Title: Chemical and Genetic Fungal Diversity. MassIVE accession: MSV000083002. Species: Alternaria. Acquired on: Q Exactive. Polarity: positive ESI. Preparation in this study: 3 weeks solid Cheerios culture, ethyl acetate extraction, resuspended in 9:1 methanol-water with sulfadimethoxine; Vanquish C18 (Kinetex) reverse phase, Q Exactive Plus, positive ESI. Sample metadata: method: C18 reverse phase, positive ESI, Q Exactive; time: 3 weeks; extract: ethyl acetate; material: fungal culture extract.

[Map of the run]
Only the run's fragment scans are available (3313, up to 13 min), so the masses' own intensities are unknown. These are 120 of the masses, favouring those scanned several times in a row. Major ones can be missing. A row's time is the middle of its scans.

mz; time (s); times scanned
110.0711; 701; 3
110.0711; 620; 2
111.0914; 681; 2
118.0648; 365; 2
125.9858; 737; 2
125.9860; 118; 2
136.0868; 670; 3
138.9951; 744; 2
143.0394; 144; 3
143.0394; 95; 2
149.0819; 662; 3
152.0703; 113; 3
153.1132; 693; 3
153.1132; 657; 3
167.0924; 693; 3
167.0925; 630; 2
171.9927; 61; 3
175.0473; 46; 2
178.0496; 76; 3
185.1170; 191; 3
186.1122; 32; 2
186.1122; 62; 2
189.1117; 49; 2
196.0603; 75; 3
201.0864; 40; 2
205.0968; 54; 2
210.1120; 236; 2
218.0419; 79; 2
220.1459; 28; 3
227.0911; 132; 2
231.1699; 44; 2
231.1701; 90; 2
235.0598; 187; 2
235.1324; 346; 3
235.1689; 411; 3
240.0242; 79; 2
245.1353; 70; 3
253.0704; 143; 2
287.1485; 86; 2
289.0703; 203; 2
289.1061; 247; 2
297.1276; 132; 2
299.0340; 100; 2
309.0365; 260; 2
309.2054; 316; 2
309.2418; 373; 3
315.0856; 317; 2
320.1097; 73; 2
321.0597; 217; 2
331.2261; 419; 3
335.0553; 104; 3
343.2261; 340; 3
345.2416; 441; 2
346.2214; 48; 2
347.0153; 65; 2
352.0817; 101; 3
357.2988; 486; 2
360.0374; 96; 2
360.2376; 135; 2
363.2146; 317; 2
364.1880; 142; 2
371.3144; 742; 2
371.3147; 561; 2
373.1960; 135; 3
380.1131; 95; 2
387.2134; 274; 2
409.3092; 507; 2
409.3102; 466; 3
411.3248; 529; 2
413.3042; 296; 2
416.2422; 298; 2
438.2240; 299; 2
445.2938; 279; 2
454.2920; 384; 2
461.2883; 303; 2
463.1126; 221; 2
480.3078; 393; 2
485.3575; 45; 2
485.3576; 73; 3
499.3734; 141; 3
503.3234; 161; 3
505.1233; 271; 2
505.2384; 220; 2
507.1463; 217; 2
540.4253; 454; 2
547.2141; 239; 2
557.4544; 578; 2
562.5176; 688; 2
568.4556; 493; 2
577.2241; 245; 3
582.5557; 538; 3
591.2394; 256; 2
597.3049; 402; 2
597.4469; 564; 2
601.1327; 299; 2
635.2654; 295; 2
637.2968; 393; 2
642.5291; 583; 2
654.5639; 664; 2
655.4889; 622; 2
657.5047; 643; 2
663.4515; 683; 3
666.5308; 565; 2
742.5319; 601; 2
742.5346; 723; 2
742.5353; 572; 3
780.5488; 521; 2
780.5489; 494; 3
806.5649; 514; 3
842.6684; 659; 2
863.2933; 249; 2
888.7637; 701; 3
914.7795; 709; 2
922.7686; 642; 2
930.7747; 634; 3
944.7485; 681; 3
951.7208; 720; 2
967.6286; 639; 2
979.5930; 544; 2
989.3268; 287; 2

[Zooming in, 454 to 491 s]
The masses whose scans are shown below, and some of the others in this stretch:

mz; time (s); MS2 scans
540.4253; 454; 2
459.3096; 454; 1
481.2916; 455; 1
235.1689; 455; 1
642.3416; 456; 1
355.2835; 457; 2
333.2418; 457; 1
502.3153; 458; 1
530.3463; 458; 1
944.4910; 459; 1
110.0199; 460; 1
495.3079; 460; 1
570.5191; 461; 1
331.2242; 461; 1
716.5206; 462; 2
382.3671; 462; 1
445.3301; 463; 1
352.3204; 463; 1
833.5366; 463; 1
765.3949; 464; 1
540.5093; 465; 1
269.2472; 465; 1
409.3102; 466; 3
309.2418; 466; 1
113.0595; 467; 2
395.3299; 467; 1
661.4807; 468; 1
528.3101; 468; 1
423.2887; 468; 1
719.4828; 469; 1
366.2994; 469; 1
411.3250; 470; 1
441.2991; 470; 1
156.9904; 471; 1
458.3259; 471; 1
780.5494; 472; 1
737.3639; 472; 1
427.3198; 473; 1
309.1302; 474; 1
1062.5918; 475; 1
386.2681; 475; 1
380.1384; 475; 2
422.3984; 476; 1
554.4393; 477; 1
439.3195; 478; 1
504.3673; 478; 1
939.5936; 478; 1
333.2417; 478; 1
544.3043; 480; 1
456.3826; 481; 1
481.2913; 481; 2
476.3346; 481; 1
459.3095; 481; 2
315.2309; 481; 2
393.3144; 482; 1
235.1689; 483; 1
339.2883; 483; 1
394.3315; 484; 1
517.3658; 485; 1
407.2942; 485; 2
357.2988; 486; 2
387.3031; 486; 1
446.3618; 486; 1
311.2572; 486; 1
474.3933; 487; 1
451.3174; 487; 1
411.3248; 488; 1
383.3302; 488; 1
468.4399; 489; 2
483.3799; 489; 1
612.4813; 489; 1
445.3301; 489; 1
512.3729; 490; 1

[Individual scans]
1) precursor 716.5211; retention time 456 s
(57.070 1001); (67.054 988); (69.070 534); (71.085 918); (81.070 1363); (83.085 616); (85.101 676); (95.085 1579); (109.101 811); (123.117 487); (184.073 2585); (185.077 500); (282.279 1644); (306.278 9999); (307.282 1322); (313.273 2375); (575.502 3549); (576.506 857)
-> The ion is C39H75NO8P+.
Assigned peaks:
  57.070 = C4H9+
  67.054 = C5H7+
  69.070 = C5H9+
  71.085 = C5H11+
  81.070 = C6H9+
  83.085 = C6H11+
  85.101 = C6H13+
  95.085 = C7H11+
  109.101 = C8H13+
  123.117 = C9H15+
  184.073 = C5H15NO4P+
  282.279 = C18H36NO+
  306.278 = C20H36NO+
  313.273 = C19H37O3+
  575.502 = C37H67O4+

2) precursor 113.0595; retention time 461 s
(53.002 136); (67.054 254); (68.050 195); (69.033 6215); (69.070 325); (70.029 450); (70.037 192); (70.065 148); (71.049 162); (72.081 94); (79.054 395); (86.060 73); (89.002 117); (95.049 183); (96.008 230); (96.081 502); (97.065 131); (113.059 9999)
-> [M+H-H2O]+ of C6H10O3; best candidate, uncertain: (Hydroxyethyl)methacrylate, C=C(C)C(=O)OCCO.
Chance of each structure for C6H10O3 [M+H-H2O]+:
  (Hydroxyethyl)methacrylate, C=C(C)C(=O)OCCO (67%)
  none of these (33%)
Assigned peaks:
  67.054 = C5H7+
  69.033 = C4H5O+
  69.070 = C5H9+
  113.059 = C6H9O2+ (precursor)

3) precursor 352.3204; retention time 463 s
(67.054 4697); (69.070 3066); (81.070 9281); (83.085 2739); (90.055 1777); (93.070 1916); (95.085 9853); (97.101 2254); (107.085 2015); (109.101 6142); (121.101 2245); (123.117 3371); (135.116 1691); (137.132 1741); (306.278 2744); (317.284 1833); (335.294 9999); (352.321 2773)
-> The ion is C22H42NO2+.
Assigned peaks:
  67.054 = C5H7+
  69.070 = C5H9+
  81.070 = C6H9+
  83.085 = C6H11+
  93.070 = C7H9+
  95.085 = C7H11+
  97.101 = C7H13+
  107.085 = C8H11+
  109.101 = C8H13+
  123.117 = C9H15+
  135.116 = C10H15+
  137.132 = C10H17+
  306.278 = C20H36NO+
  317.284 = C22H37O+
  335.294 = C22H39O2+
  352.321 = C22H42NO2+ (precursor)

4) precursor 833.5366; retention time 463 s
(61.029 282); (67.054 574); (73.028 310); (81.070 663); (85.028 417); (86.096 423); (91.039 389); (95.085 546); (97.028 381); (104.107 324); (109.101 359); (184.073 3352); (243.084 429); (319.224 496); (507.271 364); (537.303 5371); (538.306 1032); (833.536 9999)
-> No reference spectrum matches. Formula: undetermined. Low-mass fragments fit 109.101 C8H13+, 104.107 C5H14NO+, 97.028 C5H5O2+, 95.085 C7H11+, 91.039 C3H7O3+, 86.096 C5H12N+, 85.028 C4H5O2+, 81.070 C6H9+, 73.028 C3H5O2+, 67.054 C5H7+, 61.029 C2H5O2+.

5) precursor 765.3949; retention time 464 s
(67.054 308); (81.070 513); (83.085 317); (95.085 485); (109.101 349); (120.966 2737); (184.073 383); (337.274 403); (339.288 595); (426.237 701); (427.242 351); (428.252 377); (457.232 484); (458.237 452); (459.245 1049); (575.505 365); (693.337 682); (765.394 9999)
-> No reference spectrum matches. Formula: undetermined. Low-mass fragments fit 109.101 C8H13+, 95.085 C7H11+, 83.085 C6H11+, 81.070 C6H9+, 67.054 C5H7+.

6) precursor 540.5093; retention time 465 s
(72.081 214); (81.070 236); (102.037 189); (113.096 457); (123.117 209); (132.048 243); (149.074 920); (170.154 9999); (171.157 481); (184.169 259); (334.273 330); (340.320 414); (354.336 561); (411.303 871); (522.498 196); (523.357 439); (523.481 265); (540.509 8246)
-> Tentative composition C32H66N3O3+.
Assigned peaks:
  113.096 = C7H13O+
  170.154 = C10H20NO+
  340.320 = C21H42NO2+
  354.336 = C22H44NO2+
  540.509 = C32H66N3O3+ (precursor)

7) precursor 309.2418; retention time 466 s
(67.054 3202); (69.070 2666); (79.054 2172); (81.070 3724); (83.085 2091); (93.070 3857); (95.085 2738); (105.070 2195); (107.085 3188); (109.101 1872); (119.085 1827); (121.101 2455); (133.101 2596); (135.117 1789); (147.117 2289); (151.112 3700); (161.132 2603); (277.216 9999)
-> Probably FA 18:3;O methyl ester, C19H32O3, as [M+H]+.
Assigned peaks:
  67.054 = C5H7+
  69.070 = C5H9+
  79.054 = C6H7+
  81.070 = C6H9+
  83.085 = C6H11+
  93.070 = C7H9+
  95.085 = C7H11+
  105.070 = C8H9+
  107.085 = C8H11+
  109.101 = C8H13+
  119.085 = C9H11+
  133.101 = C10H13+
  135.117 = C10H15+
  147.117 = C11H15+
  151.112 = C10H15O+
  161.132 = C12H17+
  277.216 = C18H29O2+

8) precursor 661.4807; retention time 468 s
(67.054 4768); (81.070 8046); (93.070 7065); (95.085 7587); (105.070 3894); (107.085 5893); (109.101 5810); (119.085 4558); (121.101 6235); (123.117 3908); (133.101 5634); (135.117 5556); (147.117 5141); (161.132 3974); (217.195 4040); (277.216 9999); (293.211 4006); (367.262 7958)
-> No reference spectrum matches. Tentative formulas, best first: C43H65O5+, score 0.72. Top candidate: [M+H]+ of C43H64O5. Assuming C43H65O5+: assigned product ions: 367.262 C25H35O2+, 293.211 C18H29O3+, 277.216 C18H29O2+, 217.195 C16H25+, 161.132 C12H17+, 147.117 C11H15+, 135.117 C10H15+, 133.101 C10H13+, 123.117 C9H15+, 119.085 C9H11+, 109.101 C8H13+, 107.085 C8H11+, 105.070 C8H9+, 95.085 C7H11+, 93.070 C7H9+, 81.070 C6H9+, 67.054 C5H7+.

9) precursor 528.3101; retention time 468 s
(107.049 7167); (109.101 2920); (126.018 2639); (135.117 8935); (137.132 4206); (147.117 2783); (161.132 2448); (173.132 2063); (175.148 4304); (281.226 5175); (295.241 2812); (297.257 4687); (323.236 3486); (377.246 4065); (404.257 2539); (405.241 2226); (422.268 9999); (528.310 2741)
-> C34H42NO4+; most likely C34H41NO4 as [M+H]+. No structure assigned.
Chance of each structure for C34H41NO4 [M+H]+:
  Phomapyrrolidone B, CC1=CC2(C)C(=C(C)C3C4CC(C)CC(C)C4C4Oc5ccc(cc5)CC5C(O)=NC(=O)C5C(=O)C2C43)C1C (17%)
  CC1=CC2(C)C(=C(C)C3C4CC(C)CC(C)C4C4Oc5ccc(cc5)CC5(O)C=C(C(=O)C2C43)C(O)=N5)C1C (11%)
  C=CC(C)=CC1(C)C=C(C)C2C3CC(C)CC(C)C3C3Oc4ccc(cc4)CC4C(=O)NC(=O)C4C(=O)C1C32 (4%)
  none of these (68%)
Assigned peaks:
  107.049 = C7H7O+
  109.101 = C8H13+
  126.018 = C5H4NO3+
  135.117 = C10H15+
  137.132 = C10H17+
  147.117 = C11H15+
  161.132 = C12H17+
  173.132 = C13H17+
  175.148 = C13H19+
  281.226 = C21H29+
  295.241 = C22H31+
  297.257 = C22H33+
  323.236 = C23H31O+
  377.246 = C26H33O2+
  404.257 = C27H34NO2+
  405.241 = C27H33O3+
  422.268 = C27H36NO3+
  528.310 = C34H42NO4+ (precursor)

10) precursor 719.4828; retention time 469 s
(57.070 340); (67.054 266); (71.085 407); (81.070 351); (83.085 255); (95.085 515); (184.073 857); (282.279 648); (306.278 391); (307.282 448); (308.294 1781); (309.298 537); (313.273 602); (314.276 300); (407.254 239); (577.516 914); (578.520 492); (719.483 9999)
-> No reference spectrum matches. Formula: undetermined. Low-mass fragments fit 95.085 C7H11+, 83.085 C6H11+, 81.070 C6H9+, 71.085 C5H11+, 67.054 C5H7+, 57.070 C4H9+.

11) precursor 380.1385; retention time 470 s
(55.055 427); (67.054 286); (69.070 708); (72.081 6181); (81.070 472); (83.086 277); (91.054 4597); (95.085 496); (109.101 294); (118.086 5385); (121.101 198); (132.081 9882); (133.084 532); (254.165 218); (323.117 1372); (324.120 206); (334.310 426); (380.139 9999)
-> [M+H]+ of C24H17N3O2; best candidate, uncertain: Benzomalvin B, CN1C(=O)c2ccccc2-n2c(nc3ccccc3c2=O)C1=Cc1ccccc1.
Chance of each structure for C24H17N3O2 [M+H]+:
  Benzomalvin B, CN1C(=O)c2ccccc2-n2c(nc3ccccc3c2=O)C1=Cc1ccccc1 (59%)
  none of these (41%)
Assigned peaks:
  55.055 = C4H7+
  81.070 = C6H9+
  91.054 = C7H7+
  132.081 = C9H10N+
  323.117 = C22H15N2O+
  380.139 = C24H18N3O2+ (precursor)

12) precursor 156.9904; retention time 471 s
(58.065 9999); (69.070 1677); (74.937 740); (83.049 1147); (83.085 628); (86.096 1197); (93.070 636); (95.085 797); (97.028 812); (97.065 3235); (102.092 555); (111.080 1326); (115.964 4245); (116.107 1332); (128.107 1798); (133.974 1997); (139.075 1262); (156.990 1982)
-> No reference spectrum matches. Formula: undetermined.

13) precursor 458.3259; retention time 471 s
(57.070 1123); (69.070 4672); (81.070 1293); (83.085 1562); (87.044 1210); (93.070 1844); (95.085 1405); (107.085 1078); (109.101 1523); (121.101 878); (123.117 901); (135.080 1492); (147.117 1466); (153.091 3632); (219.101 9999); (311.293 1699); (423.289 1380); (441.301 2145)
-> The ion is C28H44NO4+.
Assigned peaks:
  57.070 = C4H9+
  69.070 = C5H9+
  81.070 = C6H9+
  83.085 = C6H11+
  87.044 = C4H7O2+
  93.070 = C7H9+
  95.085 = C7H11+
  107.085 = C8H11+
  109.101 = C8H13+
  123.117 = C9H15+
  135.080 = C9H11O+
  147.117 = C11H15+
  153.091 = C9H13O2+
  219.101 = C13H15O3+
  311.293 = C20H39O2+
  423.289 = C28H39O3+

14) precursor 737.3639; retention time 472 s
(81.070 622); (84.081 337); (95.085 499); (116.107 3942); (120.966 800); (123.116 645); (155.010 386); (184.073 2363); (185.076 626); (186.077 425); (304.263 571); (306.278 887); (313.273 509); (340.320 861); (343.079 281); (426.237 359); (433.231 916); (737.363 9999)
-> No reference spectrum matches. Formula: undetermined. Low-mass fragments fit 123.116 C9H15+, 116.107 C6H14NO+, 95.085 C7H11+, 84.081 C5H10N+, 81.070 C6H9+.

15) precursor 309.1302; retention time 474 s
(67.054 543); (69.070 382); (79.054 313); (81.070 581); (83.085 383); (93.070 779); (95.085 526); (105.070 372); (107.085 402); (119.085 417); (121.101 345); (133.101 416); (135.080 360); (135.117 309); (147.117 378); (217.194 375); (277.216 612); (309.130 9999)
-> Tentative composition C14H22NaO6+. A better scan would help confirm this.
Assigned peaks:
  67.054 = C5H7+
  69.070 = C5H9+
  79.054 = C6H7+
  81.070 = C6H9+
  83.085 = C6H11+
  93.070 = C7H9+
  95.085 = C7H11+
  105.070 = C8H9+
  107.085 = C8H11+
  119.085 = C9H11+
  133.101 = C10H13+
  135.080 = C9H11O+
  135.117 = C10H15+
  147.117 = C11H15+
  309.130 = C14H22NaO6+ (precursor)

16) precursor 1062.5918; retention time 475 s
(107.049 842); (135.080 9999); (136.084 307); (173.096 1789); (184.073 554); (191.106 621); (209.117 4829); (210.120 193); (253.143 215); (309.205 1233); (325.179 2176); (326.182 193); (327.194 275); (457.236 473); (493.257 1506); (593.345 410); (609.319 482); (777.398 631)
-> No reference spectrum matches. Formula: undetermined. Low-mass fragments fit 135.080 C9H11O+, 107.049 C7H7O+.

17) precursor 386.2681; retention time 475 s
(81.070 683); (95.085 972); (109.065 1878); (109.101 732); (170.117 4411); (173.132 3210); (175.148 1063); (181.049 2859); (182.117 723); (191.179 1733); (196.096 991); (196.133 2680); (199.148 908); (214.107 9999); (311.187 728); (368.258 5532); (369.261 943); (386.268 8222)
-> C24H36NO3+; most likely C24H35NO3 as [M+H]+. No structure assigned.
Assigned peaks:
  81.070 = C6H9+
  95.085 = C7H11+
  109.065 = C7H9O+
  109.101 = C8H13+
  170.117 = C9H16NO2+
  173.132 = C13H17+
  175.148 = C13H19+
  182.117 = C10H16NO2+
  191.179 = C14H23+
  196.096 = C10H14NO3+
  196.133 = C11H18NO2+
  199.148 = C15H19+
  368.258 = C24H34NO2+
  386.268 = C24H36NO3+ (precursor)

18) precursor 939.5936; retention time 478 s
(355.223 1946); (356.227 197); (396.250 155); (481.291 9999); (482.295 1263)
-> C56H84NaO10+; most likely C28H42O5 as [2M+Na]+. No structure assigned. Another ion of the same compound would help confirm this.
Assigned peaks:
  355.223 = C21H32NaO3+
  481.291 = C28H42NaO5+

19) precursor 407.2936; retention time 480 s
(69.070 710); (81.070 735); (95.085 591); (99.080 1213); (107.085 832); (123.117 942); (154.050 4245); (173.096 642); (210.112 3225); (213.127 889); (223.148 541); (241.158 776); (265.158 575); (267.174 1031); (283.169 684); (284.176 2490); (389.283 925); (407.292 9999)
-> The ion is C28H39O2+. A better scan would help confirm this.
Assigned peaks:
  69.070 = C5H9+
  81.070 = C6H9+
  95.085 = C7H11+
  99.080 = C6H11O+
  107.085 = C8H11+
  123.117 = C9H15+
  173.096 = C12H13O+
  213.127 = C15H17O+
  223.148 = C17H19+
  241.158 = C17H21O+
  265.158 = C19H21O+
  267.174 = C19H23O+
  283.169 = C19H23O2+
  284.176 = C19H24O2+•
  389.283 = C28H37O+
  407.292 = C28H39O2+ (precursor)

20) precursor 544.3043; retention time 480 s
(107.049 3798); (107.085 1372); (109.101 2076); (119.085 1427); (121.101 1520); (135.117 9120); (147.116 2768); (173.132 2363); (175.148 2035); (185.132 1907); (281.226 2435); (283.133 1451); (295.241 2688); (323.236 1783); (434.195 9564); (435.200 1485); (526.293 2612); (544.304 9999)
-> Tentatively Phomapyrrolidone C, CC1=CC2(C)C(=C(C)C3C4CC(C)CC(C)C4C4Oc5ccc(cc5)CC5(O)N=C(O)C6(OC56)C(=O)C2C43)C1C or a related isomer (C34H41NO5, [M+H]+).
Chance of each structure for C34H41NO5 [M+H]+:
  Phomapyrrolidone C, CC1=CC2(C)C(=C(C)C3C4CC(C)CC(C)C4C4Oc5ccc(cc5)CC5(O)N=C(O)C6(OC56)C(=O)C2C43)C1C (26%)
  none of these (74%)
Assigned peaks:
  107.049 = C7H7O+
  107.085 = C8H11+
  109.101 = C8H13+
  119.085 = C9H11+
  135.117 = C10H15+
  147.116 = C11H15+
  173.132 = C13H17+
  175.148 = C13H19+
  185.132 = C14H17+
  281.226 = C21H29+
  283.133 = C18H19O3+
  295.241 = C22H31+
  323.236 = C23H31O+
  434.195 = C26H28NO5+
  526.293 = C34H40NO4+
  544.304 = C34H42NO5+ (precursor)

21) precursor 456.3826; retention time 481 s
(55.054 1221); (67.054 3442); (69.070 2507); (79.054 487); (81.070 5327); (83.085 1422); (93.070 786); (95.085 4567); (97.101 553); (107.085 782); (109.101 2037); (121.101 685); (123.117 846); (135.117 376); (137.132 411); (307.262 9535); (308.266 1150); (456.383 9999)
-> Tentative composition C30H50NO2+.
Assigned peaks:
  55.054 = C4H7+
  67.054 = C5H7+
  69.070 = C5H9+
  79.054 = C6H7+
  81.070 = C6H9+
  83.085 = C6H11+
  93.070 = C7H9+
  95.085 = C7H11+
  97.101 = C7H13+
  107.085 = C8H11+
  109.101 = C8H13+
  123.117 = C9H15+
  137.132 = C10H17+
  307.262 = C20H35O2+
  456.383 = C30H50NO2+ (precursor)

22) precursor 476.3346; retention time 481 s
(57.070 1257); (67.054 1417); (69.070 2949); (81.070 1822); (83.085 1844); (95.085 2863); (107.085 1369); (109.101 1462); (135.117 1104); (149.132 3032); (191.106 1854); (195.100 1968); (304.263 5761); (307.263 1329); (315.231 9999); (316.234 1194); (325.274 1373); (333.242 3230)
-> Elutes with scan 18, and the two masses fit one molecule, C28H42O5, as [2M+Na]+ there and [M+NH4]+ here. So this ion is probably C28H46NO5+.
Assigned peaks:
  57.070 = C4H9+
  67.054 = C5H7+
  69.070 = C5H9+
  81.070 = C6H9+
  83.085 = C6H11+
  95.085 = C7H11+
  107.085 = C8H11+
  109.101 = C8H13+
  135.117 = C10H15+
  149.132 = C11H17+
  191.106 = C12H15O2+
  304.263 = C20H34NO+
  307.263 = C20H35O2+
  315.231 = C21H31O2+
  325.274 = C20H37O3+
  333.242 = C21H33O3+

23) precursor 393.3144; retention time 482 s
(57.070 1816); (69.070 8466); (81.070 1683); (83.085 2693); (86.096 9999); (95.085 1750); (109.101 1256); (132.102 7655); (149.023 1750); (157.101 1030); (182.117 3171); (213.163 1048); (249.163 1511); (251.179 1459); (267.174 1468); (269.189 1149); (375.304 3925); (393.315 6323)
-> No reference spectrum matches. Formula: undetermined. Neutral losses: H2O to 375.304. Low-mass fragments fit 157.101 C12H13+, 132.102 C6H14NO2+, 109.101 C8H13+, 95.085 C7H11+, 86.096 C5H12N+, 83.085 C6H11+, 81.070 C6H9+, 69.070 C5H9+, 57.070 C4H9+. Commonly read as 86.096 (leucine or isoleucine immonium), though other structures fit.

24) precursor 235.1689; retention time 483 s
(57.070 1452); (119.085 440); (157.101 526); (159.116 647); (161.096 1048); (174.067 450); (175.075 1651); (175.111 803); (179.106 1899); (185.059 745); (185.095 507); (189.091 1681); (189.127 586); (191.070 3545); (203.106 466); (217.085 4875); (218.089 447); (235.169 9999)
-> C15H23O2+; most likely C15H22O2 as [M+H]+. No structure assigned.

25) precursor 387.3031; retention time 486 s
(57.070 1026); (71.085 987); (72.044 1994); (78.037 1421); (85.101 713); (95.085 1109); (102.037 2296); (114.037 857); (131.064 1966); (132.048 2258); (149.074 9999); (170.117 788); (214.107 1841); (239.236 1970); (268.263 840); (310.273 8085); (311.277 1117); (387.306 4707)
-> C21H43N2O2S+; most likely C21H42N2O2S as [M+H]+. No structure assigned.
Chance of each structure for C21H42N2O2S [M+H]+:
  CCCCCCCCCCCCCCCC(=O)NCCC(=O)NCCS (in silico) (14%)
  none of these (86%)
Assigned peaks:
  57.070 = C4H9+
  71.085 = C5H11+
  72.044 = C3H6NO+
  78.037 = C2H8NS+
  85.101 = C6H13+
  95.085 = C7H11+
  102.037 = C4H8NS+
  114.037 = C5H8NS+
  131.064 = C5H11N2S+
  132.048 = C5H10NOS+
  149.074 = C5H13N2OS+
  170.117 = C9H16NO2+
  239.236 = C16H31O+
  268.263 = C17H34NO+
  310.273 = C19H36NO2+
  387.306 = C21H43N2O2S+ (precursor)

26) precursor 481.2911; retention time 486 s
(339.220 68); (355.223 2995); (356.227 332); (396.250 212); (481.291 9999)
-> Appears at about the same time as scan 18, and the two masses fit one molecule, C28H42O5, as [2M+Na]+ there and [M+Na]+ here. The ion is then C28H42NaO5+.
Assigned peaks:
  355.223 = C21H32NaO3+
  481.291 = C28H42NaO5+ (precursor)

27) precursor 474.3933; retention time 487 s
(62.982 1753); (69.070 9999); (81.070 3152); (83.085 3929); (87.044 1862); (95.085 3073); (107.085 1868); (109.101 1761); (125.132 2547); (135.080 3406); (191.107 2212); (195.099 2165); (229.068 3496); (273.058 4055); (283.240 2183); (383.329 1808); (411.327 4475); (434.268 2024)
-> C30H52NO3+; most likely C30H48O3 as [M+NH4]+. No structure assigned.
Assigned peaks:
  69.070 = C5H9+
  81.070 = C6H9+
  83.085 = C6H11+
  87.044 = C4H7O2+
  95.085 = C7H11+
  107.085 = C8H11+
  109.101 = C8H13+
  125.132 = C9H17+
  135.080 = C9H11O+
  191.107 = C12H15O2+
  383.329 = C27H43O+

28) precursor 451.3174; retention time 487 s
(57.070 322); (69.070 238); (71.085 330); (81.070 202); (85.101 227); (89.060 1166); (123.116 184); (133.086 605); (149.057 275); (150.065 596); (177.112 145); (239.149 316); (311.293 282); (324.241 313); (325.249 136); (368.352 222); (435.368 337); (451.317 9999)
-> C28H44NaO3+; most likely C28H44O3 as [M+Na]+. No structure assigned.
Assigned peaks:
  57.070 = C4H9+
  69.070 = C5H9+
  71.085 = C5H11+
  81.070 = C6H9+
  85.101 = C6H13+
  123.116 = C9H15+
  149.057 = C7H10NaO2+
  311.293 = C20H39O2+
  324.241 = C21H33NaO+•
  325.249 = C21H34NaO+
  451.317 = C28H44NaO3+ (precursor)

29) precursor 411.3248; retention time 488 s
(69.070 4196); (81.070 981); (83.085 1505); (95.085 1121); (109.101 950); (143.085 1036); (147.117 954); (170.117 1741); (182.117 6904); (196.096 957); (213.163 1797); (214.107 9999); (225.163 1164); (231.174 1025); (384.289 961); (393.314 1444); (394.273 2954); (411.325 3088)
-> The ion is C28H43O2+. A better scan would help confirm this. Much of the strong signal is not assigned to this ion.

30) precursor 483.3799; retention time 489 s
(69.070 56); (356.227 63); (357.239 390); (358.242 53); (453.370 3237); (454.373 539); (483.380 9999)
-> The ion is C30H52NaO3+. A better scan would help confirm this.
Chance of each structure for C30H52O3 [M+Na]+:
  Protopanaxadiol, CC(C)=CCCC(C)(O)C1CCC2(C)C1C(O)CC1C3(C)CCC(O)C(C)(C)C3CCC12C (29%)
  Panaxadiol, CC1(C)CCCC(C)(C2CCC3(C)C2C(O)CC2C4(C)CCC(O)C(C)(C)C4CCC23C)O1 (3%)
  none of these (68%)
Assigned peaks:
  357.239 = C21H34NaO3+
  453.370 = C29H50NaO2+
  483.380 = C30H52NaO3+ (precursor)

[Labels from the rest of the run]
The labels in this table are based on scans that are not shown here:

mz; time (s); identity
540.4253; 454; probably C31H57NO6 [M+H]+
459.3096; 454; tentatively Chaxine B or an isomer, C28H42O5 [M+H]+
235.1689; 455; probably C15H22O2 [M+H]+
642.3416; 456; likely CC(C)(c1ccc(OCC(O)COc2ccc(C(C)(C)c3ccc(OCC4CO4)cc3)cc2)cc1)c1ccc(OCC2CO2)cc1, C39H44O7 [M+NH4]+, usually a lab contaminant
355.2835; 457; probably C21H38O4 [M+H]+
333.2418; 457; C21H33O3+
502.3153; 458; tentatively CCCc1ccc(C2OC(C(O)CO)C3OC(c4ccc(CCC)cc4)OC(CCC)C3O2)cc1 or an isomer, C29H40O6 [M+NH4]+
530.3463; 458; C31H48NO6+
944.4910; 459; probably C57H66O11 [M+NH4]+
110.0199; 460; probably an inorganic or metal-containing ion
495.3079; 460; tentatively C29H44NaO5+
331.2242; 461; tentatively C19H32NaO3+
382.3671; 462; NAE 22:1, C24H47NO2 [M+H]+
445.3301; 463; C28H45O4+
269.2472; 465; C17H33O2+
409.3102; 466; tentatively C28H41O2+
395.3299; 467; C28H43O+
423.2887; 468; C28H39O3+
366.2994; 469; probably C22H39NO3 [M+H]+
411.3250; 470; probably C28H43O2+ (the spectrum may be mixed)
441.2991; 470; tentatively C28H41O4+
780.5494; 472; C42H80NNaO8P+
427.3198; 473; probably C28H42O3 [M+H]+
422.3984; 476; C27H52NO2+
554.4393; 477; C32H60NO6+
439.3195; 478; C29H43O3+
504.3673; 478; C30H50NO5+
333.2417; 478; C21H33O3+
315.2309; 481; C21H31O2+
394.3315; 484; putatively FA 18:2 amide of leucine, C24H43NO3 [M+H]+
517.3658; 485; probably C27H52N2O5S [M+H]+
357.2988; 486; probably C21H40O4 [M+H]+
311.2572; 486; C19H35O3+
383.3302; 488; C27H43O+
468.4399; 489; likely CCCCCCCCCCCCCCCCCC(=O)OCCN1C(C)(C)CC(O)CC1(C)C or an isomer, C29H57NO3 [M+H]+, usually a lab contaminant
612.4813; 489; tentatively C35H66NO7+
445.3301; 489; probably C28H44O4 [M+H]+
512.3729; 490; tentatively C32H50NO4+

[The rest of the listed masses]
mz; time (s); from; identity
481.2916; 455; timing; probably [M+Na]+ of the molecule that gives 459.3096 (tentatively Chaxine B or an isomer)
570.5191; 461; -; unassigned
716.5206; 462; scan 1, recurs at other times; C39H75NO8P+ (perhaps background, or a peak's tail)
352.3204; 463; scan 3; C22H42NO2+
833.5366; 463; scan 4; unassigned
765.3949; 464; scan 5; unassigned
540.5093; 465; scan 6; tentatively C32H66N3O3+
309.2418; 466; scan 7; likely FA 18:3;O methyl ester, C19H32O3 [M+H]+
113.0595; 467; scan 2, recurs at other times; tentatively (Hydroxyethyl)methacrylate, C6H10O3 [M+H-H2O]+, usually a lab contaminant (perhaps background, or a peak's tail)
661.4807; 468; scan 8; unassigned
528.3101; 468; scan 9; probably C34H41NO4 [M+H]+
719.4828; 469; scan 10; unassigned
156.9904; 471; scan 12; unassigned
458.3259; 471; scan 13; C28H44NO4+
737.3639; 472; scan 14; unassigned
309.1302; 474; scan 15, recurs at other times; tentatively C14H22NaO6+ (perhaps background, or a peak's tail)
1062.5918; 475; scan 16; unassigned
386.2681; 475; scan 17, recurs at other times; probably C24H35NO3 [M+H]+ (perhaps background, or a peak's tail)
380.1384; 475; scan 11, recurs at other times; tentatively Benzomalvin B, C24H17N3O2 [M+H]+ (perhaps background, or a peak's tail)
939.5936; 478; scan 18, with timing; probably [2M+Na]+ of the molecule that gives 481.2913 (C28H42O5)
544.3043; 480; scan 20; tentatively Phomapyrrolidone C or an isomer, C34H41NO5 [M+H]+
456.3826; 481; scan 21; tentatively C30H50NO2+
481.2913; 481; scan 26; probably C28H42O5 [M+Na]+
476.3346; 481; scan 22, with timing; probably [M+NH4]+ of the molecule that gives 481.2913 (C28H42O5)
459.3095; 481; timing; probably [M+H]+ of the molecule that gives 481.2913 (C28H42O5)
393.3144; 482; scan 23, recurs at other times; unassigned (perhaps background, or a peak's tail)
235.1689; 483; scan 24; probably C15H22O2 [M+H]+
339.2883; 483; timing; probably [M+H-H2O]+ of the molecule that gives 357.2988 (C21H40O4)
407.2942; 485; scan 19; probably C28H39O2+
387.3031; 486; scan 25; probably C21H42N2O2S [M+H]+
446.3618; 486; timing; probably [M+NH4]+ of the molecule that gives 451.3174 (C28H44O3)
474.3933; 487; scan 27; probably C30H48O3 [M+NH4]+
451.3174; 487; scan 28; probably C28H44O3 [M+Na]+
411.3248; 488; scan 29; probably C28H43O2+ (the spectrum may be mixed)
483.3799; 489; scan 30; probably C30H52NaO3+

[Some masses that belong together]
- At 454 s, 2 masses probably come from one molecule, tentatively Chaxine B or an isomer (C28H42O5): 459.3096 [M+H]+ and 481.2916 [M+Na]+.
- At 481 s, 4 masses probably come from one molecule, C28H42O5: 481.2913 [M+Na]+, 459.3095 [M+H]+, 476.3346 [M+NH4]+ and 939.5936 [2M+Na]+.
- At 486 s, 2 masses probably come from one molecule, C21H40O4: 357.2988 [M+H]+ and 339.2883 [M+H-H2O]+.
- At 487 s, 2 masses probably come from one molecule, C28H44O3: 451.3174 [M+Na]+ and 446.3618 [M+NH4]+.